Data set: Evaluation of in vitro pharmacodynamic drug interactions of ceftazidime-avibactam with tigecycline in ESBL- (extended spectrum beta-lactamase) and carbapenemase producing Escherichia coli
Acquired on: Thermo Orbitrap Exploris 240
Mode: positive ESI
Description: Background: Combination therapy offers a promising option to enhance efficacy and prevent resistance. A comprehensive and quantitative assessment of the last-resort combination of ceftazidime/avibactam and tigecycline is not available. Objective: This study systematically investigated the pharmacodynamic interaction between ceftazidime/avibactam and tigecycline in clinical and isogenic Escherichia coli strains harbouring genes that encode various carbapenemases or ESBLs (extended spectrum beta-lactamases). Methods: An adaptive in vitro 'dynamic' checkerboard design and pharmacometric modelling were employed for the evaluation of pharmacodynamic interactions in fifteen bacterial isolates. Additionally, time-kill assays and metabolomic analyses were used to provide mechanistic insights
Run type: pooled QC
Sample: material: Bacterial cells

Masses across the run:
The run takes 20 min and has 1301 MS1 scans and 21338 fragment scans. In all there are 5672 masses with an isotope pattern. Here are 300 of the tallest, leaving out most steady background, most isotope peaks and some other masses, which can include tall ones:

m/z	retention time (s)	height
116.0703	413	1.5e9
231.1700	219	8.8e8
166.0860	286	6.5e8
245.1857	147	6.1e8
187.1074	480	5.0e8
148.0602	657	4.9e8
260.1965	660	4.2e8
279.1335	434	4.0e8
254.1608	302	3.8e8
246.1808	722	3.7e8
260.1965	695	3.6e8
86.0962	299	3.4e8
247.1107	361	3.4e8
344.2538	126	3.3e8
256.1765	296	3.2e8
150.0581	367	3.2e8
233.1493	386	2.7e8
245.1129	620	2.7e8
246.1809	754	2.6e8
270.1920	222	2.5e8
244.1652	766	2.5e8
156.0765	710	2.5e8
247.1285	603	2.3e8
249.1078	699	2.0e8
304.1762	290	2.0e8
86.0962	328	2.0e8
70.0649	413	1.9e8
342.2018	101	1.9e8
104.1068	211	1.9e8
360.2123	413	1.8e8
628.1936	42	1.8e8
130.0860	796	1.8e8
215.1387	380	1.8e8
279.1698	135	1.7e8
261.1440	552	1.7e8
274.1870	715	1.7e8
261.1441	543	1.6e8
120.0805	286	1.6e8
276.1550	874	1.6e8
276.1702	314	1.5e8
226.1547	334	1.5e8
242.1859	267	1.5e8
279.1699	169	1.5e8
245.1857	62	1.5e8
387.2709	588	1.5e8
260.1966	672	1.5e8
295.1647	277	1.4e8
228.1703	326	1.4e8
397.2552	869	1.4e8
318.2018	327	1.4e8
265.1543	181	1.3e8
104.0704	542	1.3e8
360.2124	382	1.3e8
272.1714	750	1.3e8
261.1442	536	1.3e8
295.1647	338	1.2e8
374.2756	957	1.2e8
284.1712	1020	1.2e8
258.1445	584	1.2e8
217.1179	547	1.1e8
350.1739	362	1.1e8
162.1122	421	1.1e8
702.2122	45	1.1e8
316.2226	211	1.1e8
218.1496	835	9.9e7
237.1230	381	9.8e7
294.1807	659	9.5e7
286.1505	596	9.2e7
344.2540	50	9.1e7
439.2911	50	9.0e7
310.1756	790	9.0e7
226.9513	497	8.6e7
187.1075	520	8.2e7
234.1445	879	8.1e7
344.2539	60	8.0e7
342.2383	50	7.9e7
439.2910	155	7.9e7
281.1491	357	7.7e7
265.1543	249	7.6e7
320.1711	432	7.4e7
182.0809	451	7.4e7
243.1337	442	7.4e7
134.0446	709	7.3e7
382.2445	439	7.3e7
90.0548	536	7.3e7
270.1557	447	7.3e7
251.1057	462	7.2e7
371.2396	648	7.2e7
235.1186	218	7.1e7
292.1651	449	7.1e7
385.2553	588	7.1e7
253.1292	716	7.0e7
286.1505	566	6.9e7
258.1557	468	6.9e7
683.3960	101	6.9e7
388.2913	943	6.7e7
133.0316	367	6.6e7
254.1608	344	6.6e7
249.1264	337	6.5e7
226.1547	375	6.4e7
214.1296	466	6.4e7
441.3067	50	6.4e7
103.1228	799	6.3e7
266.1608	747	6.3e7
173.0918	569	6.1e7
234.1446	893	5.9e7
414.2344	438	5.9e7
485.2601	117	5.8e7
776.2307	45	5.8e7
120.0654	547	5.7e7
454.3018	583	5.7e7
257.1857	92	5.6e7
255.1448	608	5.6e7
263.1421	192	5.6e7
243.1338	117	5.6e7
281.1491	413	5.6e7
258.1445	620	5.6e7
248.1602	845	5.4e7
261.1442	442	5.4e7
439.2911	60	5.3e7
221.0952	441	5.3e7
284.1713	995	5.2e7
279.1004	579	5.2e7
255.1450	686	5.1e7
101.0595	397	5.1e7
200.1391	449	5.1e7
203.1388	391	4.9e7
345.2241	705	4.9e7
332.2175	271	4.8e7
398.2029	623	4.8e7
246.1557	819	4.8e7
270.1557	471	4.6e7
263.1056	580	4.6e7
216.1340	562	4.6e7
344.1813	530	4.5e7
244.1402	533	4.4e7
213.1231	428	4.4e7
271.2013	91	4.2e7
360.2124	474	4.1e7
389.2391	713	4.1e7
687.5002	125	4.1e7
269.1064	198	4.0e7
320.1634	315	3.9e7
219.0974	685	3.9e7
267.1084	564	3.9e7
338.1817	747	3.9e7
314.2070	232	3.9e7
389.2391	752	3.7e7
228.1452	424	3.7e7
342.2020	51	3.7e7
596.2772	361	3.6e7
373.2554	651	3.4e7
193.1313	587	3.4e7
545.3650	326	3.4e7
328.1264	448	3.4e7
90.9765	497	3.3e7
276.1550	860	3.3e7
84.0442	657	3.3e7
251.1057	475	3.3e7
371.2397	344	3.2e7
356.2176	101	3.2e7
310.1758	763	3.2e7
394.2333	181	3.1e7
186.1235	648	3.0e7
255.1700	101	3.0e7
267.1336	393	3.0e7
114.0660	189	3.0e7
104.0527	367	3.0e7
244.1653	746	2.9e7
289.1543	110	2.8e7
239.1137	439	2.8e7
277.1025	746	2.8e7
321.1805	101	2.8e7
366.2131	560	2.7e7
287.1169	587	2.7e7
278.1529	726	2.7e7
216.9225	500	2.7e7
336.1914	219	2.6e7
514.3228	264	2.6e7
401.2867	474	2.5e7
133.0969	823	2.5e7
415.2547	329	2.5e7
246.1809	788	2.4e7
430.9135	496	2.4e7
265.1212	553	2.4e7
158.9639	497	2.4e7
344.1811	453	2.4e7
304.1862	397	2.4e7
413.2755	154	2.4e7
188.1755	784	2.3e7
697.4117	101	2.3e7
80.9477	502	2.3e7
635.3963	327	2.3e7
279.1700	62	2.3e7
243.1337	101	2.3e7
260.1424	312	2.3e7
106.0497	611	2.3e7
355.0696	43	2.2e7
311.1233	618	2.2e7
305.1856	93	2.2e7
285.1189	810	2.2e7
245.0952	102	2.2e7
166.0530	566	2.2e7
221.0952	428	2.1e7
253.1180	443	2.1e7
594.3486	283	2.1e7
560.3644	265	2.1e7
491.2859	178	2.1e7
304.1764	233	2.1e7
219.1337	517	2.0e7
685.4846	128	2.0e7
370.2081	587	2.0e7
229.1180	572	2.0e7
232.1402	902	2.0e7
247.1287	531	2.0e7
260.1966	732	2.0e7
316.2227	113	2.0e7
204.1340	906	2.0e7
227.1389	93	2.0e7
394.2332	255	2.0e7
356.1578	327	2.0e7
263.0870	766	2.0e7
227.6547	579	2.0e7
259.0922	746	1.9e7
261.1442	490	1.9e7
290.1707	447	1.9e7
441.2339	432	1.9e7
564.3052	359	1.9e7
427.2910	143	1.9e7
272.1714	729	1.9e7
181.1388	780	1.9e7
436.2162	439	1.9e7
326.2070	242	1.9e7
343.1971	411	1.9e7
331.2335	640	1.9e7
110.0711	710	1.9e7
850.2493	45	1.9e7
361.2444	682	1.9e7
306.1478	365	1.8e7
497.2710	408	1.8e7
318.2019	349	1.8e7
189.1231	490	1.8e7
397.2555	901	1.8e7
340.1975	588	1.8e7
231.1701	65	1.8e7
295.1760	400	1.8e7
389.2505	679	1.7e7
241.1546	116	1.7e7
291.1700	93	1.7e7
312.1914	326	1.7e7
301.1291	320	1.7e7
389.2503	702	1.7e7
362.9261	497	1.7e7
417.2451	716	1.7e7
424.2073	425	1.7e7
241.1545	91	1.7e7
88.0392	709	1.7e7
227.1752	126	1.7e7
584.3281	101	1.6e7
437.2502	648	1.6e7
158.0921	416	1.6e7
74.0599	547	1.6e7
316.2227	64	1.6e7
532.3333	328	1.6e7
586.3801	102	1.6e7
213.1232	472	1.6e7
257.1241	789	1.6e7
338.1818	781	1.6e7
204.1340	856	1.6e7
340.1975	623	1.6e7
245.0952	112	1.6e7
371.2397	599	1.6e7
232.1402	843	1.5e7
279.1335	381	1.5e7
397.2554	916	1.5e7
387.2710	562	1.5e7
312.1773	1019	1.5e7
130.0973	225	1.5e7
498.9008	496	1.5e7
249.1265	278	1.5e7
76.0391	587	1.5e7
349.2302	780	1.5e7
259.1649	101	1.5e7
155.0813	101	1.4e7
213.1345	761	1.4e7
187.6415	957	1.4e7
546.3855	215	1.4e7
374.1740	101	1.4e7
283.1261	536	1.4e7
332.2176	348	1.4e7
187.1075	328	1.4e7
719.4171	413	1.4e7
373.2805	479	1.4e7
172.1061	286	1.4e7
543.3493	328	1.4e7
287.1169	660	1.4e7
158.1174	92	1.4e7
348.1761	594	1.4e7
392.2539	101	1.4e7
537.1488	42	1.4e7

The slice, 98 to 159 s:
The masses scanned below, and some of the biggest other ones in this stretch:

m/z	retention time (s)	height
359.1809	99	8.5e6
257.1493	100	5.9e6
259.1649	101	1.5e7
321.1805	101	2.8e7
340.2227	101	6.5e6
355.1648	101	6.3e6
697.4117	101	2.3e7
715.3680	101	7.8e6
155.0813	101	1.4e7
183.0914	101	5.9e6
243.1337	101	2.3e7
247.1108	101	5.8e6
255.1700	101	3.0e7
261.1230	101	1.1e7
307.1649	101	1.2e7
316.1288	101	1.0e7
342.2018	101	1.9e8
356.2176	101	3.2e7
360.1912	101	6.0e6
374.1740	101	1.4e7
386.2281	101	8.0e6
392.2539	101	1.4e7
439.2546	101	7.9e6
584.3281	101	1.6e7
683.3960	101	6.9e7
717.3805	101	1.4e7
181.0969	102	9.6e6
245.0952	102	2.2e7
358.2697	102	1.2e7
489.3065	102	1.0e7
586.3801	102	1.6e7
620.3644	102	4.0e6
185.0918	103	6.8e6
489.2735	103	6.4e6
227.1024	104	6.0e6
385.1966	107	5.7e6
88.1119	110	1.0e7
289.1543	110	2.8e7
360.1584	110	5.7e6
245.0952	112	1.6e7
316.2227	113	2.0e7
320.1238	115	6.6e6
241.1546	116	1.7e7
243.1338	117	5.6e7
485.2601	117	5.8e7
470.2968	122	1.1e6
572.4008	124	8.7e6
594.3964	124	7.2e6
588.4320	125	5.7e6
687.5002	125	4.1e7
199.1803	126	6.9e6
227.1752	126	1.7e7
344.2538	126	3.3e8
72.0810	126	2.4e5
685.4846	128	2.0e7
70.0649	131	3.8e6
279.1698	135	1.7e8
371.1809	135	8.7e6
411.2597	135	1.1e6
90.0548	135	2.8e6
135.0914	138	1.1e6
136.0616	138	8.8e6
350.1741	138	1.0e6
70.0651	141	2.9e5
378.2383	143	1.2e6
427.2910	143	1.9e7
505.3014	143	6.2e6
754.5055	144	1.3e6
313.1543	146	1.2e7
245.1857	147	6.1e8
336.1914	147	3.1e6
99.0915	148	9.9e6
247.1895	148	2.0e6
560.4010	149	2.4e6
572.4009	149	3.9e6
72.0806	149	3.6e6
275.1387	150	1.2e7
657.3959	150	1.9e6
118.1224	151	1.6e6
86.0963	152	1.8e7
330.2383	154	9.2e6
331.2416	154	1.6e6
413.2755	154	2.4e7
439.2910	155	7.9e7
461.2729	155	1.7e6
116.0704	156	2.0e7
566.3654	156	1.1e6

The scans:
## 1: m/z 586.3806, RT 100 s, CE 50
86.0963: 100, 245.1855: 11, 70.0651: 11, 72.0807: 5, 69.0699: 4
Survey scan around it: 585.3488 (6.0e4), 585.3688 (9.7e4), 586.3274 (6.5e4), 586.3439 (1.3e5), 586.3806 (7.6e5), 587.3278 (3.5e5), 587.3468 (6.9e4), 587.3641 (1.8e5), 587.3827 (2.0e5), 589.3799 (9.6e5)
Best ion formula, uncertain: C28H52N5O8+.
Assigned peaks:
245.1855 = C12H25N2O3+
86.0963 = C5H12N+
72.0807 = C4H10N+
70.0651 = C4H8N+
69.0699 = C5H9+

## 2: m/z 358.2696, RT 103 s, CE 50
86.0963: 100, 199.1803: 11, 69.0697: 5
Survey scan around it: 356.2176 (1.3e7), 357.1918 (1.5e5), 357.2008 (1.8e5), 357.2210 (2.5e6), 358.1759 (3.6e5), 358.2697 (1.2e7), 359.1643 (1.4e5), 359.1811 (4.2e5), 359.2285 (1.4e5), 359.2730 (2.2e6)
C18H36N3O4+; most likely C18H35N3O4 as [M+H]+. No structure assigned.
Assigned peaks:
199.1803 = C11H23N2O+ (C7H13NO3 lost)
86.0963 = C5H12N+
69.0697 = C5H9+
Chance of each structure for C18H35N3O4 [M+H]+:
Leu-leu-leu, CC(C)CC(N)C(=O)NC(CC(C)C)C(=O)NC(CC(C)C)C(=O)O, p=0.15
Ile-Ile-Ile, CCC(C)C(N)C(=O)NC(C(=O)NC(C(=O)O)C(C)CC)C(C)CC, p=0.04
none of these, p=0.81

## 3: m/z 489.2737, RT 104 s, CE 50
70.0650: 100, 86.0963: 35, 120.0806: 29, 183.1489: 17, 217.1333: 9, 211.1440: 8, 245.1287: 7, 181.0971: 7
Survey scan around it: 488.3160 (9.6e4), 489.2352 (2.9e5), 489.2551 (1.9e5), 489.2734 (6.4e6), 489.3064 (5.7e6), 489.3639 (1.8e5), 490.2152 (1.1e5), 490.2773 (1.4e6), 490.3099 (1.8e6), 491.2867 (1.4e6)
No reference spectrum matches. Formula candidates: C30H37N2O4+, score 0.68. If right, neutral C30H36N2O4, [M+H]+. If C30H37N2O4+: assigned ions: 245.1287 C14H17N2O2+, 217.1333 C13H17N2O+, 211.1440 C11H19N2O2+, 183.1489 C10H19N2O+, 181.0971 C9H13N2O2+, 120.0806 C8H10N+, 86.0963 C5H12N+, 70.0650 C4H8N+.

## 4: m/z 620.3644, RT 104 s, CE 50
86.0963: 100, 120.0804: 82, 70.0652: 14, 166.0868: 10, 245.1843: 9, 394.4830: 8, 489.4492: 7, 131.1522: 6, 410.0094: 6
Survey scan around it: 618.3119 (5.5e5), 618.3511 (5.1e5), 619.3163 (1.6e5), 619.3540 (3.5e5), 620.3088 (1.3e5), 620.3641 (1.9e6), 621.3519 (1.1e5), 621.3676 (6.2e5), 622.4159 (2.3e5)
C31H50N5O8+; most likely C31H49N5O8 as [M+H]+. No structure assigned.
Assigned peaks:
166.0868 = C9H12NO2+
120.0804 = C8H10N+
86.0963 = C5H12N+
70.0652 = C4H8N+

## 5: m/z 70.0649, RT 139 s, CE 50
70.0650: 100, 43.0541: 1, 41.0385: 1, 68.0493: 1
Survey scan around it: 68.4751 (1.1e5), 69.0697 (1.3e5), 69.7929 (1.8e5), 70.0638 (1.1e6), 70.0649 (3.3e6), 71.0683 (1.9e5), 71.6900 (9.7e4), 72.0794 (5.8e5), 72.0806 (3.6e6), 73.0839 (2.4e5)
Ion formula C4H8N+; adduct and structure open.
Assigned peaks:
70.0650 = C4H8N+ precursor
43.0541 = C3H7+ (HCN lost)
41.0385 = C3H5+ (CH3N lost)

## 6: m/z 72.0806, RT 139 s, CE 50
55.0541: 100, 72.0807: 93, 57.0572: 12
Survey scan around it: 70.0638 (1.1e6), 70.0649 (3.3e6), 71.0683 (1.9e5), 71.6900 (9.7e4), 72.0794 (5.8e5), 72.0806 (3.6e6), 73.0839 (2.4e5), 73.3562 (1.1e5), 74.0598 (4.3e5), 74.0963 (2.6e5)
Ion formula C4H10N+; adduct and structure open. May be an in-source fragment.
Assigned peaks:
72.0807 = C4H10N+ precursor
55.0541 = C4H7+ (NH3 lost)

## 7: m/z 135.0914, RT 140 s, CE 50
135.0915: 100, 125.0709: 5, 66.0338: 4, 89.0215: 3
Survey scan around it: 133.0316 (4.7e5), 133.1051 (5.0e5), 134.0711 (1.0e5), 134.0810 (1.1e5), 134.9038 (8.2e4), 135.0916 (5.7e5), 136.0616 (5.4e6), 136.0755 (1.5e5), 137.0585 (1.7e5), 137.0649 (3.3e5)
Ion formula C8H11N2+; adduct and structure open. This scan alone may not settle the call.

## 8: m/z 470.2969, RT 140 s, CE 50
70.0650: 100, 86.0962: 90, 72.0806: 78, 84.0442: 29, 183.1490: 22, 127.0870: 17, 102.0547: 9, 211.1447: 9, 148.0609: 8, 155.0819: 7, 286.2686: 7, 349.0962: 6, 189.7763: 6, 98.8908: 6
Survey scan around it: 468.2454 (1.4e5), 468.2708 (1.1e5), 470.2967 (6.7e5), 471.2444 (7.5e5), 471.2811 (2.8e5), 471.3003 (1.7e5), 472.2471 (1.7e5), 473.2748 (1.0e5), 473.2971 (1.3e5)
C22H40N5O6+; most likely C22H39N5O6 as [M+H]+. No structure assigned. This scan alone may not settle the call.
Assigned peaks:
211.1447 = C11H19N2O2+
183.1490 = C10H19N2O+
155.0819 = C7H11N2O2+
127.0870 = C6H11N2O+
102.0547 = C4H8NO2+
86.0962 = C5H12N+
84.0442 = C4H6NO+
72.0806 = C4H10N+
70.0650 = C4H8N+
Chance of each structure for C22H39N5O6 [M+H]+:
CC(C)C(NC(=O)C(NC(=O)C(NC(=O)C1CCCN1C(=O)CN)C(C)C)C(C)C)C(=O)O (in silico), p=0.19
none of these, p=0.81

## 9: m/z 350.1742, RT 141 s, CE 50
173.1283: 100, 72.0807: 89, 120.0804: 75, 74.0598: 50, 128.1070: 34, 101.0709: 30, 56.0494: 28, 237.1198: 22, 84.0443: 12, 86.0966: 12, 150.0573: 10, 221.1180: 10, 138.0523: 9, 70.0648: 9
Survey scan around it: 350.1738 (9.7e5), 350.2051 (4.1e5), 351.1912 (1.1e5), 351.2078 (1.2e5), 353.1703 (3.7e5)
Best ion formula, uncertain: C14H28N3O5S+.
Assigned peaks:
173.1283 = C8H17N2O2+ (C6H11NO3S lost)
150.0573 = C5H12NO2S+
128.1070 = C7H14NO+
120.0804 = C8H10N+
101.0709 = C4H9N2O+
86.0966 = C5H12N+
84.0443 = C4H6NO+
74.0598 = C3H8NO+
72.0807 = C4H10N+
70.0648 = C4H8N+
56.0494 = C3H6N+

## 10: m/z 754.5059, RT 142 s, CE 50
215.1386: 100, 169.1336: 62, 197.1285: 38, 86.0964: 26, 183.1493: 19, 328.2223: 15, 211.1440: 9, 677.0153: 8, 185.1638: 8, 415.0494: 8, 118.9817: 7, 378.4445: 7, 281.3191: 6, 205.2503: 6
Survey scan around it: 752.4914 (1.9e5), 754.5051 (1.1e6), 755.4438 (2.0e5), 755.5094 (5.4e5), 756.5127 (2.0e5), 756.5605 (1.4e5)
Best ion formula, uncertain: C37H68N7O9+.
Assigned peaks:
328.2223 = C16H30N3O4+
281.3191 = C20H41+
215.1386 = C10H19N2O3+
211.1440 = C11H19N2O2+
197.1285 = C10H17N2O2+
185.1638 = C10H21N2O+
183.1493 = C10H19N2O+
169.1336 = C9H17N2O+
86.0964 = C5H12N+

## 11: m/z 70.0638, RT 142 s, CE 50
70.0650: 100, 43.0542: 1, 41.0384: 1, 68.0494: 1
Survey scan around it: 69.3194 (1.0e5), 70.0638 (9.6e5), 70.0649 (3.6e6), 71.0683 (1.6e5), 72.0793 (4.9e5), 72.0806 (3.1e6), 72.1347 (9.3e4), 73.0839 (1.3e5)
Best ion formula, uncertain: C4H8N+.
Assigned peaks:
70.0650 = C4H8N+ precursor
43.0542 = C3H7+ (HCN lost)
41.0384 = C3H5+ (CH3N lost)

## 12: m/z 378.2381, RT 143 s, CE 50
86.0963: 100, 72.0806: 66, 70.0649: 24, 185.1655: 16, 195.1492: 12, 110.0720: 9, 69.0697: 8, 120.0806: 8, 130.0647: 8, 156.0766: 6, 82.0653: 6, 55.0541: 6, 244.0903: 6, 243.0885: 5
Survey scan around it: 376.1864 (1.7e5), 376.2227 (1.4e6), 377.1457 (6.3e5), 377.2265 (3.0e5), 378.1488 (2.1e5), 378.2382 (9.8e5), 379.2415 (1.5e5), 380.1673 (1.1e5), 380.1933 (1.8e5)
Tentatively Val-Ile-Phe, CCC(C)C(NC(=O)C(N)C(C)C)C(=O)NC(Cc1ccccc1)C(=O)O or a related isomer (C20H31N3O4, [M+H]+).
Assigned peaks:
195.1492 = C11H19N2O+ (C9H13NO3 lost)
185.1655 = C10H21N2O+ (C10H11NO3 lost)
156.0766 = C6H10N3O2+
130.0647 = C9H8N+
120.0806 = C8H10N+
110.0720 = C5H8N3+
86.0963 = C5H12N+
82.0653 = C5H8N+
72.0806 = C4H10N+
70.0649 = C4H8N+
69.0697 = C5H9+
55.0541 = C4H7+

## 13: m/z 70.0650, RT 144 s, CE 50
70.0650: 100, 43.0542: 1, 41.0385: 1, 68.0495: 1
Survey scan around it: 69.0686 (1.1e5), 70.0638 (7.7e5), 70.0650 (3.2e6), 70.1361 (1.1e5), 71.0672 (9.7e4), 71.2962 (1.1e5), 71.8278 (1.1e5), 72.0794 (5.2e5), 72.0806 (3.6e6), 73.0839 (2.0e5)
Elutes with scan 12, which has this ion among its fragments, so it may be a piece formed before the scan. From this scan alone: Ion formula C4H8N+; adduct and structure open.
Assigned peaks:
70.0650 = C4H8N+ precursor
43.0542 = C3H7+ (HCN lost)
41.0385 = C3H5+ (CH3N lost)

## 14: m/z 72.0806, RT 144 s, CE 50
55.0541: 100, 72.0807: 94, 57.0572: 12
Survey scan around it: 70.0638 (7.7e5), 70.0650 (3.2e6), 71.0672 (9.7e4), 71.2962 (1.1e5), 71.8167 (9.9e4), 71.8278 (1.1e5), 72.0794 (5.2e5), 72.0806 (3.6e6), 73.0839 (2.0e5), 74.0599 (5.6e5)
Ion formula C4H10N+; adduct and structure open. May be an in-source fragment.
Assigned peaks:
72.0807 = C4H10N+ precursor
55.0541 = C4H7+ (NH3 lost)

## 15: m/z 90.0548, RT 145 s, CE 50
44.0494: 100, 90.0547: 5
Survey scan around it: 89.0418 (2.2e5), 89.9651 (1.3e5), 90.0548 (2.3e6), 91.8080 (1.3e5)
Tentatively Alanine, CC(N)C(=O)O (C3H7NO2, [M+H]+).
Assigned peaks:
90.0547 = C3H8NO2+ precursor
44.0494 = C2H6N+ (CH2O2 lost)
Chance of each structure for C3H7NO2 [M+H]+:
Alanine, CC(N)C(=O)O, p=0.51
Sarcosine, CNCC(=O)O, p=0.13
none of these, p=0.36

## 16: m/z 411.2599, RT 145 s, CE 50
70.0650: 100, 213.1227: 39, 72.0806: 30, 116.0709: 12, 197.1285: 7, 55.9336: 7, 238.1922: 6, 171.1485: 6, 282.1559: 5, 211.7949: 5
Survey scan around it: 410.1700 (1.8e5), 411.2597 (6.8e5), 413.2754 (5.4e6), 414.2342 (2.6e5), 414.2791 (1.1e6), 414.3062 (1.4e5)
Tentatively CC(C)C(N)C(=O)NC(C(=O)N1CCCC1C(=O)N1CCCC1C(=O)O)C(C)C or a related isomer (C20H34N4O5, [M+H]+).
Assigned peaks:
213.1227 = C10H17N2O3+ (C10H18N2O2 lost)
197.1285 = C10H17N2O2+
171.1485 = C9H19N2O+
116.0709 = C5H10NO2+
72.0806 = C4H10N+
70.0650 = C4H8N+
Chance of each structure for C20H34N4O5 [M+H]+:
CC(C)C(N)C(=O)NC(C(=O)N1CCCC1C(=O)N1CCCC1C(=O)O)C(C)C, p=0.42
none of these, p=0.58

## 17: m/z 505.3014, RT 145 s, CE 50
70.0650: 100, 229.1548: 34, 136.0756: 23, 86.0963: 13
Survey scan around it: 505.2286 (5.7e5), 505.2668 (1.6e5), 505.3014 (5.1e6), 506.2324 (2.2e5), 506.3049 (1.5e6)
Tentatively CCC(C)C(NC(=O)C1CCCN1C(=O)C(NC(=O)C(N)Cc1ccc(O)cc1)C(C)CC)C(=O)O or a related isomer (C26H40N4O6, [M+H]+).
Assigned peaks:
229.1548 = C11H21N2O3+
136.0756 = C8H10NO+
86.0963 = C5H12N+
70.0650 = C4H8N+

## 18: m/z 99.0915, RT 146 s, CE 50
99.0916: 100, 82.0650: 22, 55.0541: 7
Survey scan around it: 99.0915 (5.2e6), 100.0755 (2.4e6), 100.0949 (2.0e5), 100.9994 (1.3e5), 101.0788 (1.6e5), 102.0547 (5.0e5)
Ion formula C5H11N2+; adduct and structure open. Likely class: Organonitrogen compounds.
Assigned peaks:
99.0916 = C5H11N2+ precursor
82.0650 = C5H8N+ (NH3 lost)
55.0541 = C4H7+ (CH4N2 lost)
Chance of each structure for C5H10N2 [M+H]+:
5-aminopentanenitrile, N#CCCCCN, p=0.44
none of these, p=0.56

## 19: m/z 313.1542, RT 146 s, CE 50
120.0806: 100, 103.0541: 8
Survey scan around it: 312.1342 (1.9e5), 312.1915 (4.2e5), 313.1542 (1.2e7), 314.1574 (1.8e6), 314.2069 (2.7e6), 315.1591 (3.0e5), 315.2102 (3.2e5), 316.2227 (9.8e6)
Likely Phe-Phe, NC(Cc1ccccc1)C(=O)NC(Cc1ccccc1)C(=O)O or a close isomer (C18H20N2O3, [M+H]+). Likely class: Carboxylic acids and derivatives.
Assigned peaks:
120.0806 = C8H10N+ (C10H11NO3 lost)
103.0541 = C8H7+

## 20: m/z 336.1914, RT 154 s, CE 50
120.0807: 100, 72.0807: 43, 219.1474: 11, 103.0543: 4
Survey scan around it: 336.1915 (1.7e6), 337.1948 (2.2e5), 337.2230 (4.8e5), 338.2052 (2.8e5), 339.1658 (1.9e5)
C17H26N3O4+; most likely C17H25N3O4 as [M+H]+. No structure assigned.
Assigned peaks:
120.0807 = C8H10N+
103.0543 = C8H7+
72.0807 = C4H10N+

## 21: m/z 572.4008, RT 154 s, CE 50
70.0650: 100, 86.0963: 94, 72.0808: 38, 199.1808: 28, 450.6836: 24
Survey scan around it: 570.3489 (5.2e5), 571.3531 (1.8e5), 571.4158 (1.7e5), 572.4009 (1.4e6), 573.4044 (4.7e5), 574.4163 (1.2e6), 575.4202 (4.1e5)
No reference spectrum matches. Formula: undetermined. By mass alone: 86.0963 C5H12N+, 72.0808 C4H10N+, 70.0650 C4H8N+. Often a marker: 86.0963 (leucine or isoleucine immonium), 70.0650 (proline immonium); isomers are possible.

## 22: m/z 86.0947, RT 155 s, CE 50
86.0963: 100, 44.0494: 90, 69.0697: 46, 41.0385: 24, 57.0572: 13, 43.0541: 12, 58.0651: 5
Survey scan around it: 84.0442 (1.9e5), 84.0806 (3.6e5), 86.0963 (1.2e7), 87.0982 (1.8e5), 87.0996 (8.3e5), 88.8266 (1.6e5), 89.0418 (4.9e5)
C5H12N+; most likely C5H11N as [M+H]+. No structure assigned.
Assigned peaks:
86.0963 = C5H12N+ precursor
69.0697 = C5H9+ (NH3 lost)
58.0651 = C3H8N+ (C2H4 lost)
44.0494 = C2H6N+ (C3H6 lost)
43.0541 = C3H7+ (C2H5N lost)
41.0385 = C3H5+ (C2H7N lost)
Chance of each structure for C5H11N [M+H]+:
Piperidine, C1CCNCC1, p=0.11
none of these, p=0.89

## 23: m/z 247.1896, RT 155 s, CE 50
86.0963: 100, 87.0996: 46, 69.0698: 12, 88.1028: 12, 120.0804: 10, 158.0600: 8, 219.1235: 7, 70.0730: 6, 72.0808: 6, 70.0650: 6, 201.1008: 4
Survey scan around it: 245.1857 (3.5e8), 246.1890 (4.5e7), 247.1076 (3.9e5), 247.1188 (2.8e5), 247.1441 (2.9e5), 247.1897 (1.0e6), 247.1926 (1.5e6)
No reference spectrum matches. Formula: undetermined. By mass alone: 120.0804 C8H10N+, 86.0963 C5H12N+, 72.0808 C4H10N+, 70.0650 C4H8N+, 69.0698 C5H9+. Often a marker: 86.0963 (leucine or isoleucine immonium); isomers are possible. The spectrum may be mixed.

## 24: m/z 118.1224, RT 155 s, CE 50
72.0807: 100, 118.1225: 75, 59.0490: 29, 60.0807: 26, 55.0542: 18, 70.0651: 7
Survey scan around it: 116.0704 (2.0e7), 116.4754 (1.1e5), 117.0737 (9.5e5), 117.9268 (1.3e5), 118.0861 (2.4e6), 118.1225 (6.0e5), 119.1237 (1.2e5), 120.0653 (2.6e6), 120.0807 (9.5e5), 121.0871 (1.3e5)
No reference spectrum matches. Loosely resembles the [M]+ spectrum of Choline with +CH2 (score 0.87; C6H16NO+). Formula: undetermined. Mass differences fit C2H6O to 72.0807. By mass alone: 72.0807 C4H10N+, 60.0807 C3H10N+, 59.0490 C3H7O+. The spectrum may be mixed.

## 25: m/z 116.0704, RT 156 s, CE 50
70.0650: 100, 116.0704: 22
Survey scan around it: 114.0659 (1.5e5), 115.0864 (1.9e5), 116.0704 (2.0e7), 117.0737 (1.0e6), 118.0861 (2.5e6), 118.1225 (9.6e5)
C5H10NO2+; most likely C5H9NO2 as [M+H]+. No structure assigned. This scan alone may not settle the call.
Assigned peaks:
116.0704 = C5H10NO2+ precursor
70.0650 = C4H8N+ (CH2O2 lost)
Chance of each structure for C5H9NO2 [M+H]+:
Proline, O=C(O)C1CCCN1, p=0.33
none of these, p=0.67

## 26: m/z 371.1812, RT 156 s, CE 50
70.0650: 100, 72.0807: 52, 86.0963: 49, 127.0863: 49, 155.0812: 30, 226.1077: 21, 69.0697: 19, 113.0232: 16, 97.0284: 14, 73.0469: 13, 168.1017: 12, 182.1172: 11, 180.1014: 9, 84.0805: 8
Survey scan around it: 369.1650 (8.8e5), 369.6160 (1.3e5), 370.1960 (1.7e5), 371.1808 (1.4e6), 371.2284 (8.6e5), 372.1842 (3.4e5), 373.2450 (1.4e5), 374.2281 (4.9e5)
Best ion formula, uncertain: C17H27N2O7+.
Assigned peaks:
226.1077 = C11H16NO4+ (C6H11NO3 lost)
182.1172 = C10H16NO2+ (C7H11NO5 lost)
180.1014 = C10H14NO2+ (C7H13NO5 lost)
168.1017 = C9H14NO2+
155.0812 = C7H11N2O2+
127.0863 = C6H11N2O+
113.0232 = C5H5O3+
97.0284 = C5H5O2+
86.0963 = C5H12N+
84.0805 = C5H10N+
72.0807 = C4H10N+
70.0650 = C4H8N+
69.0697 = C5H9+

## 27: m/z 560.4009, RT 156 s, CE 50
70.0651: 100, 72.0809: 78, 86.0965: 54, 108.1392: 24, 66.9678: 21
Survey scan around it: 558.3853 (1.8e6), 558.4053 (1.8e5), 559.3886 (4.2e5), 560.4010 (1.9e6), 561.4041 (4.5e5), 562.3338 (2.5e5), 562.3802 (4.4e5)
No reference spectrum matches. Formula: undetermined. By mass alone: 86.0965 C5H12N+, 72.0809 C4H10N+, 70.0651 C4H8N+. Often a marker: 86.0965 (leucine or isoleucine immonium), 70.0651 (proline immonium); isomers are possible.

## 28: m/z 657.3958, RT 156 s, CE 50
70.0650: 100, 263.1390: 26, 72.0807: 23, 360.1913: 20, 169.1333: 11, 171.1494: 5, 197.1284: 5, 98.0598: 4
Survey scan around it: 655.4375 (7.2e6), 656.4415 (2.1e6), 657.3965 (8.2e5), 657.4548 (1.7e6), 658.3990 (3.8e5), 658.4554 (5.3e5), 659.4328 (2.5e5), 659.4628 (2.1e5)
Tentatively CC(C)C(N)C(=O)NC(C(=O)NC(C(=O)N1CCCC1C(=O)N1CCCC1C(=O)NC(Cc1ccccc1)C(=O)O)C(C)C)C(C)C or a related isomer (C34H52N6O7, [M+H]+). The spectrum may be mixed.
Assigned peaks:
360.1913 = C19H26N3O4+
263.1390 = C14H19N2O3+
197.1284 = C10H17N2O2+
171.1494 = C9H19N2O+
169.1333 = C9H17N2O+
98.0598 = C5H8NO+
72.0807 = C4H10N+
70.0650 = C4H8N+

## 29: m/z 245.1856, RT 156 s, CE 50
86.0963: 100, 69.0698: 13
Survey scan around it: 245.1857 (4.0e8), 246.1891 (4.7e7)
C12H25N2O3+; most likely C12H24N2O3 as [M+H]+. No structure assigned. Likely class: Carboxylic acids and derivatives.
Assigned peaks:
86.0963 = C5H12N+ (C7H13NO3 lost)
69.0698 = C5H9+ (C7H16N2O3 lost)
Chance of each structure for C12H24N2O3 [M+H]+:
Isoleucylisoleucine, CCC(C)C(N)C(=O)NC(C(=O)O)C(C)CC, p=0.06
Leucylleucine, CC(C)CC(N)C(=O)NC(CC(C)C)C(=O)O, p=0.05
H-Leu-Ile-OH, CCC(C)C(NC(=O)C(N)CC(C)C)C(=O)O, p=0.05
H-Ile-Leu-OH, CCC(C)C(N)C(=O)NC(CC(C)C)C(=O)O, p=0.04
none of these, p=0.80

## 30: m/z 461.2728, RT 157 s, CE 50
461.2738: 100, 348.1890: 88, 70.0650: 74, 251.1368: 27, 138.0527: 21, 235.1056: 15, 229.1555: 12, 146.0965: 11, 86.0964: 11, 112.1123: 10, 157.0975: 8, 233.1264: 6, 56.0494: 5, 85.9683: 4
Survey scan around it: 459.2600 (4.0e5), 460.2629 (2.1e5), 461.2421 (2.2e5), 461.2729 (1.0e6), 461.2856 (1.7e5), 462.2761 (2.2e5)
C22H38N4NaO5+; most likely C22H38N4O5 as [M+Na]+. No structure assigned.
Assigned peaks:
461.2738 = C22H38N4NaO5+ precursor
348.1890 = C16H27N3NaO4+ (C6H11NO lost)
251.1368 = C11H20N2NaO3+
235.1056 = C10H16N2NaO3+
233.1264 = C11H18N2NaO2+
229.1555 = C14H22NaO+
157.0975 = C7H13N2O2+
146.0965 = C10H12N+
138.0527 = C5H9NNaO2+
112.1123 = C7H14N+
86.0964 = C5H12N+
70.0650 = C4H8N+
56.0494 = C3H6N+
Chance of each structure for C22H38N4O5 [M+Na]+:
CC(C)CC(N)C(=O)N1CCCC1C(=O)N1CCCC1C(=O)NC(CC(C)C)C(=O)O, p=0.05
CCC(C)C(N)C(=O)N1CCCC1C(=O)N1CCCC1C(=O)NC(C(=O)O)C(C)CC (in silico), p=0.04
CCC(C)C(N)C(=O)N1CCCC1C(=O)N1CCCC1C(=O)NC(CC(C)C)C(=O)O (in silico), p=0.04
none of these, p=0.87

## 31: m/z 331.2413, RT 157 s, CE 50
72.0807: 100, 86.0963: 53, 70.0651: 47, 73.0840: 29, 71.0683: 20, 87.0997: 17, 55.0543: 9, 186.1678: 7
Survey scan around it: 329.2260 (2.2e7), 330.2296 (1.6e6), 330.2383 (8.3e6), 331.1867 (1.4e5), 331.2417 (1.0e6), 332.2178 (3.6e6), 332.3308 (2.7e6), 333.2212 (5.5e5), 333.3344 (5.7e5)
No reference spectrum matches. Formula: undetermined. By mass alone: 86.0963 C5H12N+, 72.0807 C4H10N+, 70.0651 C4H8N+, 55.0543 C4H7+. Often a marker: 86.0963 (leucine or isoleucine immonium), 70.0651 (proline immonium); isomers are possible.

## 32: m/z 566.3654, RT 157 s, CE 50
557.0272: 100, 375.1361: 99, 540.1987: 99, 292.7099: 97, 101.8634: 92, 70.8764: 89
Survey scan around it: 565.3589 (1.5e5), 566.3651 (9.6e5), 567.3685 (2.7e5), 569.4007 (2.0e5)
Best ion formula, uncertain: C27H48N7O6+. Some main peaks are unassigned, so the spectrum may be mixed.

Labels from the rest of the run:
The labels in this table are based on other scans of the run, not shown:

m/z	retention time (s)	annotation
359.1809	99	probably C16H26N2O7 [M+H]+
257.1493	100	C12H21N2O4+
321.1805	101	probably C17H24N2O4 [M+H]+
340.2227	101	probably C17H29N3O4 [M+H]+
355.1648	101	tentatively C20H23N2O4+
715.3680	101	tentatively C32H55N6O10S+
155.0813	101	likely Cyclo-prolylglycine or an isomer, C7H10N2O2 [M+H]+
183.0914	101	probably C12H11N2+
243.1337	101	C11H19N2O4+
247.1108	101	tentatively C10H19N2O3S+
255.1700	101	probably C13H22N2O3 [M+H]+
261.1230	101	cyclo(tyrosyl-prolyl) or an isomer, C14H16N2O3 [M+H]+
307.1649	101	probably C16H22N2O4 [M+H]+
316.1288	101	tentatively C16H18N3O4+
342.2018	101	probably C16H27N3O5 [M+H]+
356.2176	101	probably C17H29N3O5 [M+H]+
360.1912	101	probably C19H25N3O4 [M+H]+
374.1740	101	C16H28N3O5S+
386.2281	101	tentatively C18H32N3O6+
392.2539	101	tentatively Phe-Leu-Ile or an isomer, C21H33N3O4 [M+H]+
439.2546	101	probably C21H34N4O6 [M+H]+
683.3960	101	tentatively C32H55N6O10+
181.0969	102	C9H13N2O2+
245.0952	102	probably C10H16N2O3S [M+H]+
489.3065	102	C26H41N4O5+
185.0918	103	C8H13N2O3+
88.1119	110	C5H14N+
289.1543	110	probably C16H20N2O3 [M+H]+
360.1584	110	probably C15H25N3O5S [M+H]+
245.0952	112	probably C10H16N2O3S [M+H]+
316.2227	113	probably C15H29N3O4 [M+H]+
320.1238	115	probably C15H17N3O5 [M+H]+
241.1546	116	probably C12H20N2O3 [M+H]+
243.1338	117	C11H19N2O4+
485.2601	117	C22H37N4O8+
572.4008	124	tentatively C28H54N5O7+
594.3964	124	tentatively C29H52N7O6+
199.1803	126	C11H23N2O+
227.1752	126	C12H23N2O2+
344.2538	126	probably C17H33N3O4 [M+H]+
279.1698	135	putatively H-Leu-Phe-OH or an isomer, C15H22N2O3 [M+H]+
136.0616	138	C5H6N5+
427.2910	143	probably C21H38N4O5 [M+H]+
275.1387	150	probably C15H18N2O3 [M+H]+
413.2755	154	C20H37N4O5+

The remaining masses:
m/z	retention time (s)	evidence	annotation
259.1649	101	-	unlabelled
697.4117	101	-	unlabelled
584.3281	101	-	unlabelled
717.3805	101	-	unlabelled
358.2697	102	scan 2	probably C18H35N3O4 [M+H]+
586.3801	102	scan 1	tentatively C28H52N5O8+
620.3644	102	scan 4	probably C31H49N5O8 [M+H]+
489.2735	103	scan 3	unlabelled
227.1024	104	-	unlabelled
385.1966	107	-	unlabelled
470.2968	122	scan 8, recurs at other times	probably C22H39N5O6 [M+H]+ (perhaps background, or a peak's tail)
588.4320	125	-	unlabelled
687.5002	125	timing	probably [2M+H]+ of the molecule that gives 344.2538 (C17H33N3O4)
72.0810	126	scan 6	C4H10N+
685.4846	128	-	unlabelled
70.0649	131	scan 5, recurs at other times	C4H8N+ (perhaps background, or a peak's tail)
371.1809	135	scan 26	tentatively C17H27N2O7+
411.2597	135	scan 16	tentatively CC(C)C(N)C(=O)NC(C(=O)N1CCCC1C(=O)N1CCCC1C(=O)O)C(C)C or an isomer, C20H34N4O5 [M+H]+
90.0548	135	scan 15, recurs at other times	tentatively Alanine, C3H7NO2 [M+H]+ (perhaps background, or a peak's tail)
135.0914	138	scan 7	probably C8H11N2+
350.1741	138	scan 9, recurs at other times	tentatively C14H28N3O5S+ (perhaps background, or a peak's tail)
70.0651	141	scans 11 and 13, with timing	C4H8N+, probably an in-source fragment of the molecule that gives 505.3014 (C26H40N4O6)
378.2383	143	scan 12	tentatively Val-Ile-Phe or an isomer, C20H31N3O4 [M+H]+
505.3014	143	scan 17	tentatively CCC(C)C(NC(=O)C1CCCN1C(=O)C(NC(=O)C(N)Cc1ccc(O)cc1)C(C)CC)C(=O)O or an isomer, C26H40N4O6 [M+H]+
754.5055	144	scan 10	tentatively C37H68N7O9+
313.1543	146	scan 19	likely Phe-Phe or an isomer, C18H20N2O3 [M+H]+
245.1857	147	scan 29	probably C12H24N2O3 [M+H]+
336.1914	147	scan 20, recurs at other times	probably C17H25N3O4 [M+H]+ (perhaps background, or a peak's tail)
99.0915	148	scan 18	C5H11N2+
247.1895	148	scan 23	unlabelled
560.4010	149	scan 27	unlabelled
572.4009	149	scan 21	unlabelled
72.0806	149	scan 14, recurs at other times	C4H10N+ (perhaps background, or a peak's tail)
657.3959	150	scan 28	tentatively CC(C)C(N)C(=O)NC(C(=O)NC(C(=O)N1CCCC1C(=O)N1CCCC1C(=O)NC(Cc1ccccc1)C(=O)O)C(C)C)C(C)C or an isomer, C34H52N6O7 [M+H]+ (the spectrum may be mixed)
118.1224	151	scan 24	unlabelled
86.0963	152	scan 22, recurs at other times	probably C5H11N [M+H]+ (perhaps background, or a peak's tail)
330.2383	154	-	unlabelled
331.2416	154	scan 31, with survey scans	probably an isotope peak of 330.2383
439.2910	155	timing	probably [M+H]+ of the molecule that gives 461.2729 (C22H38N4O5)
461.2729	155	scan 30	probably C22H38N4O5 [M+Na]+
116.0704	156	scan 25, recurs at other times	probably C5H9NO2 [M+H]+ (perhaps background, or a peak's tail)
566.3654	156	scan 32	tentatively C27H48N7O6+ (the spectrum may be mixed)

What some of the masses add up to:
- At 126 s, 2 masses probably come from one molecule, C17H33N3O4: 344.2538 [M+H]+ and 687.5002 [2M+H]+.
- At 143 s, 2 masses probably come from one molecule, tentatively CCC(C)C(NC(=O)C1CCCN1C(=O)C(NC(=O)C(N)Cc1ccc(O)cc1)C(C)CC)C(=O)O or an isomer (C26H40N4O6): 505.3014 [M+H]+ and 70.0651 fragment.
- At 155 s, 2 masses probably come from one molecule, C22H38N4O5: 461.2729 [M+Na]+ and 439.2910 [M+H]+.